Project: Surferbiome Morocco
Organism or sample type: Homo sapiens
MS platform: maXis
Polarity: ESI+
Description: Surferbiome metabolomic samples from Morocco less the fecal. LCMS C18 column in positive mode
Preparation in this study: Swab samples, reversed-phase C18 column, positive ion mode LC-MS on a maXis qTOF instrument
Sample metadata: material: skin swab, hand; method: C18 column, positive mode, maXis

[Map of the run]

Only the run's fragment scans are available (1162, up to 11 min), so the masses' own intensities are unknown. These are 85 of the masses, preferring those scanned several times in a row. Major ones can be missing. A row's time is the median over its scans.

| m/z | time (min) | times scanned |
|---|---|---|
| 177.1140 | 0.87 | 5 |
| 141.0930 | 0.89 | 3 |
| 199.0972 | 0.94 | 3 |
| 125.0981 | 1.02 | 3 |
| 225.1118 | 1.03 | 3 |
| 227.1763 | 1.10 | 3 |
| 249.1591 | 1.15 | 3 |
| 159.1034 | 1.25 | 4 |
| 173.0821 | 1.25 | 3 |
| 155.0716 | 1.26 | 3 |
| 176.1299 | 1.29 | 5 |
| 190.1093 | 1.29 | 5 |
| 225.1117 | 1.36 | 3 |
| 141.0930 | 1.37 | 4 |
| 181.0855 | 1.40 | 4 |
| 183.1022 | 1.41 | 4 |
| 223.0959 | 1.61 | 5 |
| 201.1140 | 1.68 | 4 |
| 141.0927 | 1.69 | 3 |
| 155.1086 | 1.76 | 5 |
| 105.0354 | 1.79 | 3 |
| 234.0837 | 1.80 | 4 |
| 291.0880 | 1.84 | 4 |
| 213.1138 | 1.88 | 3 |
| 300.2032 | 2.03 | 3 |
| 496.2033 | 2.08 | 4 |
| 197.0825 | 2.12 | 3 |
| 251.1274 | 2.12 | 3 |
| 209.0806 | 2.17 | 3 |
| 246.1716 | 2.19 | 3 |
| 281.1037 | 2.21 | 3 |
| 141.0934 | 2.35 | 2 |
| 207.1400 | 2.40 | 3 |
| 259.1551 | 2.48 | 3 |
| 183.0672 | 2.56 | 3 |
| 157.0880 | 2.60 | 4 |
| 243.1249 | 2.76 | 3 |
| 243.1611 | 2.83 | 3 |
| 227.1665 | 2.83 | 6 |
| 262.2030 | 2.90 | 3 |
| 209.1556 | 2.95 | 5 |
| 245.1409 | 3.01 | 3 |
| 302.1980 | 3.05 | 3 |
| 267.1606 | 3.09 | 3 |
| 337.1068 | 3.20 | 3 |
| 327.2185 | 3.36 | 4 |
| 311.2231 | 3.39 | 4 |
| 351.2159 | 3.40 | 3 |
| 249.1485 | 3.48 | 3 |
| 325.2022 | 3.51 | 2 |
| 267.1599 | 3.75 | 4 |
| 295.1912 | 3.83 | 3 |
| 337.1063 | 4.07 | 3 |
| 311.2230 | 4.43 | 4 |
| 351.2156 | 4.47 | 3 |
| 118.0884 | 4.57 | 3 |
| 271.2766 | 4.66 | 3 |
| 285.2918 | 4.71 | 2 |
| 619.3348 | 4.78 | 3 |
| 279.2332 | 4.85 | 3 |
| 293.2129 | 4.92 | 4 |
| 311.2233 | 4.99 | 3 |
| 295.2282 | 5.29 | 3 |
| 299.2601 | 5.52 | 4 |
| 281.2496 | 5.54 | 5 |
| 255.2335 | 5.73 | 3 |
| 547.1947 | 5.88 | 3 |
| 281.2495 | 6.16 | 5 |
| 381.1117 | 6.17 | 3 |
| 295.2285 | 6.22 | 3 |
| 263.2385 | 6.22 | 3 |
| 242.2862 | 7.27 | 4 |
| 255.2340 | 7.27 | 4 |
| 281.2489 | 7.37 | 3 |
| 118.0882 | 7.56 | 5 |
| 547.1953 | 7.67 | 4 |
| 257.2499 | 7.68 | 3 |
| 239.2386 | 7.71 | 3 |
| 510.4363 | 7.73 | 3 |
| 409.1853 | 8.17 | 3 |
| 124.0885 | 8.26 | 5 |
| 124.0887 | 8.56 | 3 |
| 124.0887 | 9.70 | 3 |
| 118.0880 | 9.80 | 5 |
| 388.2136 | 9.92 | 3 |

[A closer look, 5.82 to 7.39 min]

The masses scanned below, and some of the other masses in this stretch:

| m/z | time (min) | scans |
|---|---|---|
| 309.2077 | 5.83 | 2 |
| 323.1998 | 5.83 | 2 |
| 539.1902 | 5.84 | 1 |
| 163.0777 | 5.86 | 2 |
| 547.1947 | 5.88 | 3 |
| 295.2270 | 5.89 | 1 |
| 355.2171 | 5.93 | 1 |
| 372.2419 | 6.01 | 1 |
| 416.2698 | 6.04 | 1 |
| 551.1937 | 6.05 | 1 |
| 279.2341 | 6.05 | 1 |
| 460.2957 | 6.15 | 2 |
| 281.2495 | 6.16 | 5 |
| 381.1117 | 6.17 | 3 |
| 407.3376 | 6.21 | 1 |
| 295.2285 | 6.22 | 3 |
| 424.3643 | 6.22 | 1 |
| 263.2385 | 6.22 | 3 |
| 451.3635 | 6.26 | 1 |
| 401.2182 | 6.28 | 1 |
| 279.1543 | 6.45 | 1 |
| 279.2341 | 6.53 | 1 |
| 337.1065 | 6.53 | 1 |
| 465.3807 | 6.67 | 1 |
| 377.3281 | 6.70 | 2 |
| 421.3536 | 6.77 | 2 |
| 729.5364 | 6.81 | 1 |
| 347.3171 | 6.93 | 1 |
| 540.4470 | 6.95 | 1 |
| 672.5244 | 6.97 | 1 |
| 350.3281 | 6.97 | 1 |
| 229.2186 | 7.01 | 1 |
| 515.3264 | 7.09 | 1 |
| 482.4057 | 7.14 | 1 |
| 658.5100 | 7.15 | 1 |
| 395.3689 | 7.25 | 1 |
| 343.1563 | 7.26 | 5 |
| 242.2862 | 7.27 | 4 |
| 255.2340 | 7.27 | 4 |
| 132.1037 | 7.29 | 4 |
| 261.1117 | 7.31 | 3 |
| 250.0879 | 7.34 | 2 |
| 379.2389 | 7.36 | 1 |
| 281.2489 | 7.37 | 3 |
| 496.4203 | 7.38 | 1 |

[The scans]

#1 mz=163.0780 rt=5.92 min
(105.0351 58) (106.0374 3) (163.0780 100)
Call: The ion is C10H11O2+. Possibly formed in the source. Estimated probability 1.00.
Fragment ions:
  163.0780 precursor
  105.0351 C7H5O+ loss of C3H6O

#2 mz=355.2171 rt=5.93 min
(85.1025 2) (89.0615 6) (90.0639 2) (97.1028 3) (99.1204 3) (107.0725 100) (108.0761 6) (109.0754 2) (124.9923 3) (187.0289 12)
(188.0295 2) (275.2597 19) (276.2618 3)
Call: [M+H]+ of C16H34O6S; probably 2-(2-dodecoxyethoxy)ethyl hydrogen sulfate, CCCCCCCCCCCCOCCOCCOS(=O)(=O)O or a near isomer. Estimated probability 0.75. Likely class: Organic sulfuric acids and derivatives.
Fragment ions:
  275.2597 C16H35O3+ loss of SO3
  187.0289 C4H11O6S+
  107.0725 C4H11O3+
  89.0615 C4H9O2+

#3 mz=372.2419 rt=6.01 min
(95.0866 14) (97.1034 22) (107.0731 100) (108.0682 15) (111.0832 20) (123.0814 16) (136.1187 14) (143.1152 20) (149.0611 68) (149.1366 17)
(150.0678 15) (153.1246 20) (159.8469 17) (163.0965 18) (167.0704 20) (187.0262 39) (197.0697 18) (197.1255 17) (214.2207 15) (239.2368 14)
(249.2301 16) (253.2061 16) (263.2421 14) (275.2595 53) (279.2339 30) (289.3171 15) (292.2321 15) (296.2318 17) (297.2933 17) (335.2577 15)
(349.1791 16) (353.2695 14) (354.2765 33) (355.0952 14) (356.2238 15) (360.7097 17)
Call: Appears at about the same time as scan 2, and together they fit one molecule, C16H34O6S, as [M+H]+ there and [M+NH4]+ here. Going by this scan only: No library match. No confident formula. Small ions: 97.1034 C7H13+, 95.0866 C7H11+.

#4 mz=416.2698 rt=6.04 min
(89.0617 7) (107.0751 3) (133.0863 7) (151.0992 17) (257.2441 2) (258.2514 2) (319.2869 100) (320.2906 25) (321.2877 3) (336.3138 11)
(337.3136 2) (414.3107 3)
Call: Tentatively 2-[2-(2-dodecoxyethoxy)ethoxy]ethyl hydrogen sulfate, CCCCCCCCCCCCOCCOCCOCCOS(=O)(=O)O or a related isomer (C18H38O7S, [M+NH4]+). Estimated probability 0.61.
Fragment ions:
  319.2869 C18H39O4+ loss of H3NO3S
  151.0992 C6H15O4+
  133.0863 C6H13O3+
  89.0617 C4H9O2+

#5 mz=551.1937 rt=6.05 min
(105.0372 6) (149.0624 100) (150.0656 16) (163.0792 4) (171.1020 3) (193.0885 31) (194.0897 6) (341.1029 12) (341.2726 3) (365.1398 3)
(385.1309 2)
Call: Likely formula C30H30O10 ([M+H]+, ion C30H31O10+). Estimated probability 0.96. Likely class: Benzene and substituted derivatives.
Candidates for C30H30O10 [M+H]+, with the chance of each:
  0.22 O=C(OCCOCCOC(=O)c1ccccc1C(=O)OCCOCCOC(=O)c1ccccc1)c1ccccc1 (in silico)
  0.78 something else
Fragment ions:
  341.1029 C19H17O6+
  193.0885 C11H13O3+
  149.0624 C9H9O2+

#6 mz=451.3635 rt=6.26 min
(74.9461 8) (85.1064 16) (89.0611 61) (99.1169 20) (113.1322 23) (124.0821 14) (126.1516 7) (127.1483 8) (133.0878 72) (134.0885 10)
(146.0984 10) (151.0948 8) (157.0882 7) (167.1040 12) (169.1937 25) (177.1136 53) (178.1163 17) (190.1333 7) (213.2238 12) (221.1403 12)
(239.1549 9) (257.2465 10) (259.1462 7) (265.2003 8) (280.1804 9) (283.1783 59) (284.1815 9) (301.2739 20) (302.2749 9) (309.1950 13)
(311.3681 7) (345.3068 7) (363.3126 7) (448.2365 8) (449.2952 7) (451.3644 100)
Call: Likely formula C24H50O7 ([M+H]+, ion C24H51O7+). Estimated probability 0.94. Likely class: Organooxygen compounds.
Candidates for C24H50O7 [M+H]+, with the chance of each:
  0.46 Hexaethylene glycol monododecyl ether, CCCCCCCCCCCCOCCOCCOCCOCCOCCOCCO
  0.54 something else
Fragment ions:
  451.3644 precursor
  363.3126 C20H43O5+ loss of C4H8O2
  311.3681 C22H47+
  309.1950 C14H29O7+
  301.2739 C18H37O3+
  283.1783 C12H27O7+
  213.2238 C14H29O+
  157.0882 C8H13O3+
  127.1483 C9H19+
  113.1322 C8H17+
  99.1169 C7H15+

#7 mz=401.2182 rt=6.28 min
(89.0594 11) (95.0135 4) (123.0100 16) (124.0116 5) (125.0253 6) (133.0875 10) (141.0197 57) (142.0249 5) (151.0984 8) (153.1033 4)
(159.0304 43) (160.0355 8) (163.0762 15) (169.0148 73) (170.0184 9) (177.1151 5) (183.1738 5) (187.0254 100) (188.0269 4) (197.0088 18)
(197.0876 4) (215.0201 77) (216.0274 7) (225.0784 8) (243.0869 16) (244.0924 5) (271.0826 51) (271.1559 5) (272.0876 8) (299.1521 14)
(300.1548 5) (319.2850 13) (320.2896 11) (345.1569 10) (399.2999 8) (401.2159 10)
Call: Likely formula C20H32O8 ([M+H]+, ion C20H33O8+). Estimated probability 0.94. Likely class: Carboxylic acids and derivatives.
Fragment ions:
  401.2159 precursor
  345.1569 C16H25O8+ loss of C4H8
  299.1521 C15H23O6+
  271.1559 C14H23O5+
  271.0826 C12H15O7+
  243.0869 C11H15O6+
  225.0784 C11H13O5+
  215.0201 C8H7O7+
  197.0088 C8H5O6+
  187.0254 C7H7O6+
  177.1151 C8H17O4+
  169.0148 C7H5O5+
  163.0762 C10H11O2+
  159.0304 C6H7O5+
  151.0984 C6H15O4+
  141.0197 C6H5O4+
  133.0875 C6H13O3+
  125.0253 C6H5O3+
  95.0135 C5H3O2+
  89.0594 C4H9O2+

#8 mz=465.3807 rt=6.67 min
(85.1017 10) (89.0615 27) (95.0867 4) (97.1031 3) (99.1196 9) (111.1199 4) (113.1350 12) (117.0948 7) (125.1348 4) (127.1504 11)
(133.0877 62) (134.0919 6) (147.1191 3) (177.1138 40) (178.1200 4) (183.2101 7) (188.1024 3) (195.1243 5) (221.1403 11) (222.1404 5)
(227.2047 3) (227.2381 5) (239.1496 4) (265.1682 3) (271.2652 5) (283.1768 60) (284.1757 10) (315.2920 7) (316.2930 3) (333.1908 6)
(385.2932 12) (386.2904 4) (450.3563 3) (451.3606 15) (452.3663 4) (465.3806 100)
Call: Likely formula C25H52O7 ([M+H]+, ion C25H53O7+). Estimated probability 0.96.
Candidates for C25H52O7 [M+H]+, with the chance of each:
  0.34 CCCCCCCCCCCCCOCCOCCOCCOCCOCCOCCO
  0.13 CC(C)CCCCCCCCCCOCCOCCOCCOCCOCCOCCO
  0.53 something else
Fragment ions:
  465.3806 precursor
  315.2920 C19H39O3+
  283.1768 C12H27O7+
  271.2652 C17H35O2+
  265.1682 C12H25O6+
  239.1496 C10H23O6+
  227.2381 C15H31O+
  227.2047 C14H27O2+
  195.1243 C8H19O5+
  147.1191 C11H15+
  127.1504 C9H19+
  125.1348 C9H17+
  113.1350 C8H17+
  97.1031 C7H13+
  95.0867 C7H11+
  85.1017 C6H13+

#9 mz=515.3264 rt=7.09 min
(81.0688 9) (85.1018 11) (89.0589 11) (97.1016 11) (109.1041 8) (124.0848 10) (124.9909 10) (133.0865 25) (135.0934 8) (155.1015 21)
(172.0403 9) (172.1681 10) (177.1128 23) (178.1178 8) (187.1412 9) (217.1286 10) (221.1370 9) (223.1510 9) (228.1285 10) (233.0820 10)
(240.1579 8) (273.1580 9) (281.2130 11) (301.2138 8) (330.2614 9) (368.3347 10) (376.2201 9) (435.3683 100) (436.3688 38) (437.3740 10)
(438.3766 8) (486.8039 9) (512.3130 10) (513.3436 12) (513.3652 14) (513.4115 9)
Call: Tentatively CCCCCCCCCCCCCCOCCOCCOCCOCCOCCOS(=O)(=O)O or a related isomer (C24H50O9S, [M+H]+). Estimated probability 0.53. Likely class: Organic sulfuric acids and derivatives. This scan alone may not settle the call.
Fragment ions:
  435.3683 C24H51O6+ loss of SO3
  281.2130 C17H29O3+
  223.1510 C17H19+
  221.1370 C14H21S+
  217.1286 C11H21O2S+
  177.1128 C8H17O4+
  133.0865 C6H13O3+
  124.9909 C2H5O4S+
  97.1016 C7H13+
  89.0589 C4H9O2+
  85.1018 C6H13+

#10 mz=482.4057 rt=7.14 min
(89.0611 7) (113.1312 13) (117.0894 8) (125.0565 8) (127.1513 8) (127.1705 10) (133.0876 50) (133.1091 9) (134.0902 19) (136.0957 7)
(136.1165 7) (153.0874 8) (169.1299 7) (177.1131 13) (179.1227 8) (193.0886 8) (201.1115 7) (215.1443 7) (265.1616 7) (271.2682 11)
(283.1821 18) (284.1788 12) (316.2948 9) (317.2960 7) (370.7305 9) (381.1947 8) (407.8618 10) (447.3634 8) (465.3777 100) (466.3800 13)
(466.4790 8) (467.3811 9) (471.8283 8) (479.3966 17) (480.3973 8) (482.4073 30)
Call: Likely formula C25H52O7 ([M+NH4]+, ion C25H56NO7+). Estimated probability 0.79. Likely class: Organooxygen compounds. This scan alone may not settle the call.
Candidates for C25H52O7 [M+NH4]+, with the chance of each:
  0.27 CCCCCCCCCCCCCOCCOCCOCCOCCOCCOCCO
  0.12 CC(C)CCCCCCCCCCOCCOCCOCCOCCOCCOCCO
  0.61 something else
Fragment ions:
  482.4073 precursor
  465.3777 C25H53O7+ loss of NH3
  215.1443 C15H19O+

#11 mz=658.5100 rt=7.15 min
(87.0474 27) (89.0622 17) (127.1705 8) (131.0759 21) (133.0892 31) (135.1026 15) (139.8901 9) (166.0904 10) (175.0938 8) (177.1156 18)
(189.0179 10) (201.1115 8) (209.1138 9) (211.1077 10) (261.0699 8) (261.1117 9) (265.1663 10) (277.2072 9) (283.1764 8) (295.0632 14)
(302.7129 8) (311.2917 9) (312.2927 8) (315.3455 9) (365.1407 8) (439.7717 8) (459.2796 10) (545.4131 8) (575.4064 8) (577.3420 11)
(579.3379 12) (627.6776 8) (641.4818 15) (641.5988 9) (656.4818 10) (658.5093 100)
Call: Tentative composition C33H72NO11+. The call may need more than this one scan.

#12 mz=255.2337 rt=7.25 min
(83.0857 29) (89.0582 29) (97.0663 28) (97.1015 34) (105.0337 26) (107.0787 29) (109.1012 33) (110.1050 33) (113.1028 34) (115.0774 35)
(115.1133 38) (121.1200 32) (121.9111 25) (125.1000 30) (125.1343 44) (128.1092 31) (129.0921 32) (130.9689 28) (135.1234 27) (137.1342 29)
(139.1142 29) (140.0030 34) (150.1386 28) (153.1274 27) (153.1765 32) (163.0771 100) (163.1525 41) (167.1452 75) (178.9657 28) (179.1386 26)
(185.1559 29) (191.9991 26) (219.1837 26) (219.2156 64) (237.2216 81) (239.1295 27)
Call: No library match. No confident formula. Losses from the precursor: H2O to 237.2216. Small ions: 139.1142 C9H15O+, 137.1342 C10H17+, 125.1343 C9H17+, 97.1015 C7H13+, 83.0857 C6H11+.

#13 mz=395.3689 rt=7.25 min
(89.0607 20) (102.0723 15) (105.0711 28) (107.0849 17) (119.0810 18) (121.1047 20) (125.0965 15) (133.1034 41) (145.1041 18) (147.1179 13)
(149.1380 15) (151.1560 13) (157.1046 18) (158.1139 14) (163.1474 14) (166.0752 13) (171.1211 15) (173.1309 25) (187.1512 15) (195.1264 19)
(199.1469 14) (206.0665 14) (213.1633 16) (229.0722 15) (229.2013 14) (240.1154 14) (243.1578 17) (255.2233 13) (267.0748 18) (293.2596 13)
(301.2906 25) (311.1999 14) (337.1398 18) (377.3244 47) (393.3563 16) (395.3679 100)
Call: Tentative composition C29H47+. This scan alone may not settle the call. Some main peaks are unassigned, so the spectrum may be mixed.

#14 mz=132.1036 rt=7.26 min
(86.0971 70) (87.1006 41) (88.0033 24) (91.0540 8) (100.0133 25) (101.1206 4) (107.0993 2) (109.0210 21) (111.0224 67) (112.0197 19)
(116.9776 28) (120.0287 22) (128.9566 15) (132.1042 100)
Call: Tentatively Leucine, CC(C)CC(N)C(=O)O or a related isomer (C6H13NO2, [M+H]+). Some main peaks are unassigned, so the spectrum may be mixed.

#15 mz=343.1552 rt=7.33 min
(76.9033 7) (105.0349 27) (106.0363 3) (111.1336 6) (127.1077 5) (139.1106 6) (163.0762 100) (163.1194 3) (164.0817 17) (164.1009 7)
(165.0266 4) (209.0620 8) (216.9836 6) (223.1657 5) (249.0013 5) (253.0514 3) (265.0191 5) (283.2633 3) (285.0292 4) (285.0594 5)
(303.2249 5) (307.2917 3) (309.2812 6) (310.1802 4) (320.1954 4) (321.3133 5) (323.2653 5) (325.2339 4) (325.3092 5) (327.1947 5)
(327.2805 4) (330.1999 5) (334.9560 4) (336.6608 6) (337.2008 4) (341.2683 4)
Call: [M+H]+ of C20H22O5; best candidate, uncertain: Di(propylene glycol) dibenzoate, CC(COCC(C)OC(=O)c1ccccc1)OC(=O)c1ccccc1. Estimated probability 0.63.
Candidates for C20H22O5 [M+H]+, with the chance of each:
  0.63 Di(propylene glycol) dibenzoate, CC(COCC(C)OC(=O)c1ccccc1)OC(=O)c1ccccc1
  0.08 2-(2-benzoyloxypropoxy)propyl benzoate, CC(COC(=O)c1ccccc1)OCC(C)OC(=O)c1ccccc1
  0.05 3-(3-benzoyloxypropoxy)propyl benzoate, O=C(OCCCOCCCOC(=O)c1ccccc1)c1ccccc1
  0.24 something else
Fragment ions:
  209.0620 C14H9O2+
  163.0762 C10H11O2+
  105.0349 C7H5O+

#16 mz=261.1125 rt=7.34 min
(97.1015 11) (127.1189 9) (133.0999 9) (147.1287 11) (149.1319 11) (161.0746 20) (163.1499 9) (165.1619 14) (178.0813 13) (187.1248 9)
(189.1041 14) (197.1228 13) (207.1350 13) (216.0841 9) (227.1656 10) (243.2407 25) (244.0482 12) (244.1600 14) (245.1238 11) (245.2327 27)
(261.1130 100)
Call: Tentative composition C13H18NaO4+. Another ion of the same compound would help confirm this. Some main peaks are unassigned, so the spectrum may be mixed.

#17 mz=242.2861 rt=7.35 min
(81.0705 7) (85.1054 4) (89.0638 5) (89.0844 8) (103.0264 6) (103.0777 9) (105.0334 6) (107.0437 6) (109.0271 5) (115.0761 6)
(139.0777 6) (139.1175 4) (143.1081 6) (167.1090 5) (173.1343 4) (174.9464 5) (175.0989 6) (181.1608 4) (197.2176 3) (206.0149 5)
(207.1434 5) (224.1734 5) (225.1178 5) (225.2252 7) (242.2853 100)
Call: Tentative composition C16H36N+.

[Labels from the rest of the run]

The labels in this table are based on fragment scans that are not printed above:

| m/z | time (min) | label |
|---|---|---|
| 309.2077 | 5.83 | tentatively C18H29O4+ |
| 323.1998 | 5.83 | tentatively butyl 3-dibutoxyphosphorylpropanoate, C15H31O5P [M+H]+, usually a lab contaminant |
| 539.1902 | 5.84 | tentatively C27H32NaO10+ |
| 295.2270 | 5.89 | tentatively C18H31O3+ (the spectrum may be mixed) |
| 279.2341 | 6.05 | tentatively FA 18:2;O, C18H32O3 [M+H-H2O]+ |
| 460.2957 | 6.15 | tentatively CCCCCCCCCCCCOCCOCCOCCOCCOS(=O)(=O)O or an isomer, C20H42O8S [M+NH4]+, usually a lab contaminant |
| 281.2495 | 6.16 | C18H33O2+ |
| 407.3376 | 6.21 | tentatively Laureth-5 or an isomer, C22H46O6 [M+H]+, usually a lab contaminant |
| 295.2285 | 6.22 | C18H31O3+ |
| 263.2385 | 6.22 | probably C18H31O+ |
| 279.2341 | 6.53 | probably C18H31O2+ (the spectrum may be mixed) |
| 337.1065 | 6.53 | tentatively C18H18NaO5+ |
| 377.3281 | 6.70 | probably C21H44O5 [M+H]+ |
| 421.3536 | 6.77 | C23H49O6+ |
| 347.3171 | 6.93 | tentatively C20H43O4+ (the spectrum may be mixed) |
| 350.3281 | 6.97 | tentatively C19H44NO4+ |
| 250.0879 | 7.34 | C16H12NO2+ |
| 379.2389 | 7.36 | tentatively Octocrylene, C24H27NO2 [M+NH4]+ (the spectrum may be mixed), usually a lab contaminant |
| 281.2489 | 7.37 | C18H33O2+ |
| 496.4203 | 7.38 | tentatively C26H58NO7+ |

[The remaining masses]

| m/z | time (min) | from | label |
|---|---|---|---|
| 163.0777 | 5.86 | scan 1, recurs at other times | C10H11O2+ (perhaps background, or a peak's tail) |
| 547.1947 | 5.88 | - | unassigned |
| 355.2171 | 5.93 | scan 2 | likely 2-(2-dodecoxyethoxy)ethyl hydrogen sulfate or an isomer, C16H34O6S [M+H]+, usually a lab contaminant |
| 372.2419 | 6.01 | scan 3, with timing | probably [M+NH4]+ of the molecule that gives 355.2171 (likely 2-(2-dodecoxyethoxy)ethyl hydrogen sulfate or an isomer), usually a lab contaminant |
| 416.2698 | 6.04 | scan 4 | tentatively 2-[2-(2-dodecoxyethoxy)ethoxy]ethyl hydrogen sulfate or an isomer, C18H38O7S [M+NH4]+, usually a lab contaminant |
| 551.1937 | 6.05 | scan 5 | probably C30H30O10 [M+H]+ |
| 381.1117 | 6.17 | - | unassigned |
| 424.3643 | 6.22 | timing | probably [M+NH4]+ of the molecule that gives 407.3376 (tentatively Laureth-5 or an isomer), usually a lab contaminant |
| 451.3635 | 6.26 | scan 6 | probably C24H50O7 [M+H]+ |
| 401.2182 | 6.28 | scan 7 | probably C20H32O8 [M+H]+ |
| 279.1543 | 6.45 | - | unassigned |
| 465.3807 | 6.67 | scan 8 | probably C25H52O7 [M+H]+ |
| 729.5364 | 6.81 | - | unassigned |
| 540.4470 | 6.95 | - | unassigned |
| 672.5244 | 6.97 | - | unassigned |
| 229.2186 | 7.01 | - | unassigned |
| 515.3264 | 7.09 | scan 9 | tentatively CCCCCCCCCCCCCCOCCOCCOCCOCCOCCOS(=O)(=O)O or an isomer, C24H50O9S [M+H]+, usually a lab contaminant |
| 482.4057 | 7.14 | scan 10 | probably C25H52O7 [M+NH4]+ |
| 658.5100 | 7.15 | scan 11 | tentatively C33H72NO11+ |
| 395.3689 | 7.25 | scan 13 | tentatively C29H47+ (the spectrum may be mixed) |
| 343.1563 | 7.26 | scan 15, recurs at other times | tentatively Di(propylene glycol) dibenzoate, C20H22O5 [M+H]+, usually a lab contaminant (perhaps background, or a peak's tail) |
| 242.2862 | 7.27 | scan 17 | tentatively C16H36N+ |
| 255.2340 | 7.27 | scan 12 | unassigned |
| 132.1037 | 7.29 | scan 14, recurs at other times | tentatively Leucine or an isomer, C6H13NO2 [M+H]+ (the spectrum may be mixed) (perhaps background, or a peak's tail) |
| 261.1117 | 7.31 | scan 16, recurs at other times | tentatively C13H18NaO4+ (the spectrum may be mixed) (perhaps background, or a peak's tail) |

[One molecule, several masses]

- At 5.93 min, 2 masses probably come from one molecule, likely 2-(2-dodecoxyethoxy)ethyl hydrogen sulfate or an isomer (C16H34O6S), usually a lab contaminant: 355.2171 [M+H]+ and 372.2419 [M+NH4]+.
- At 6.21 min, 2 masses probably come from one molecule, tentatively Laureth-5 or an isomer (C22H46O6), usually a lab contaminant: 407.3376 [M+H]+ and 424.3643 [M+NH4]+.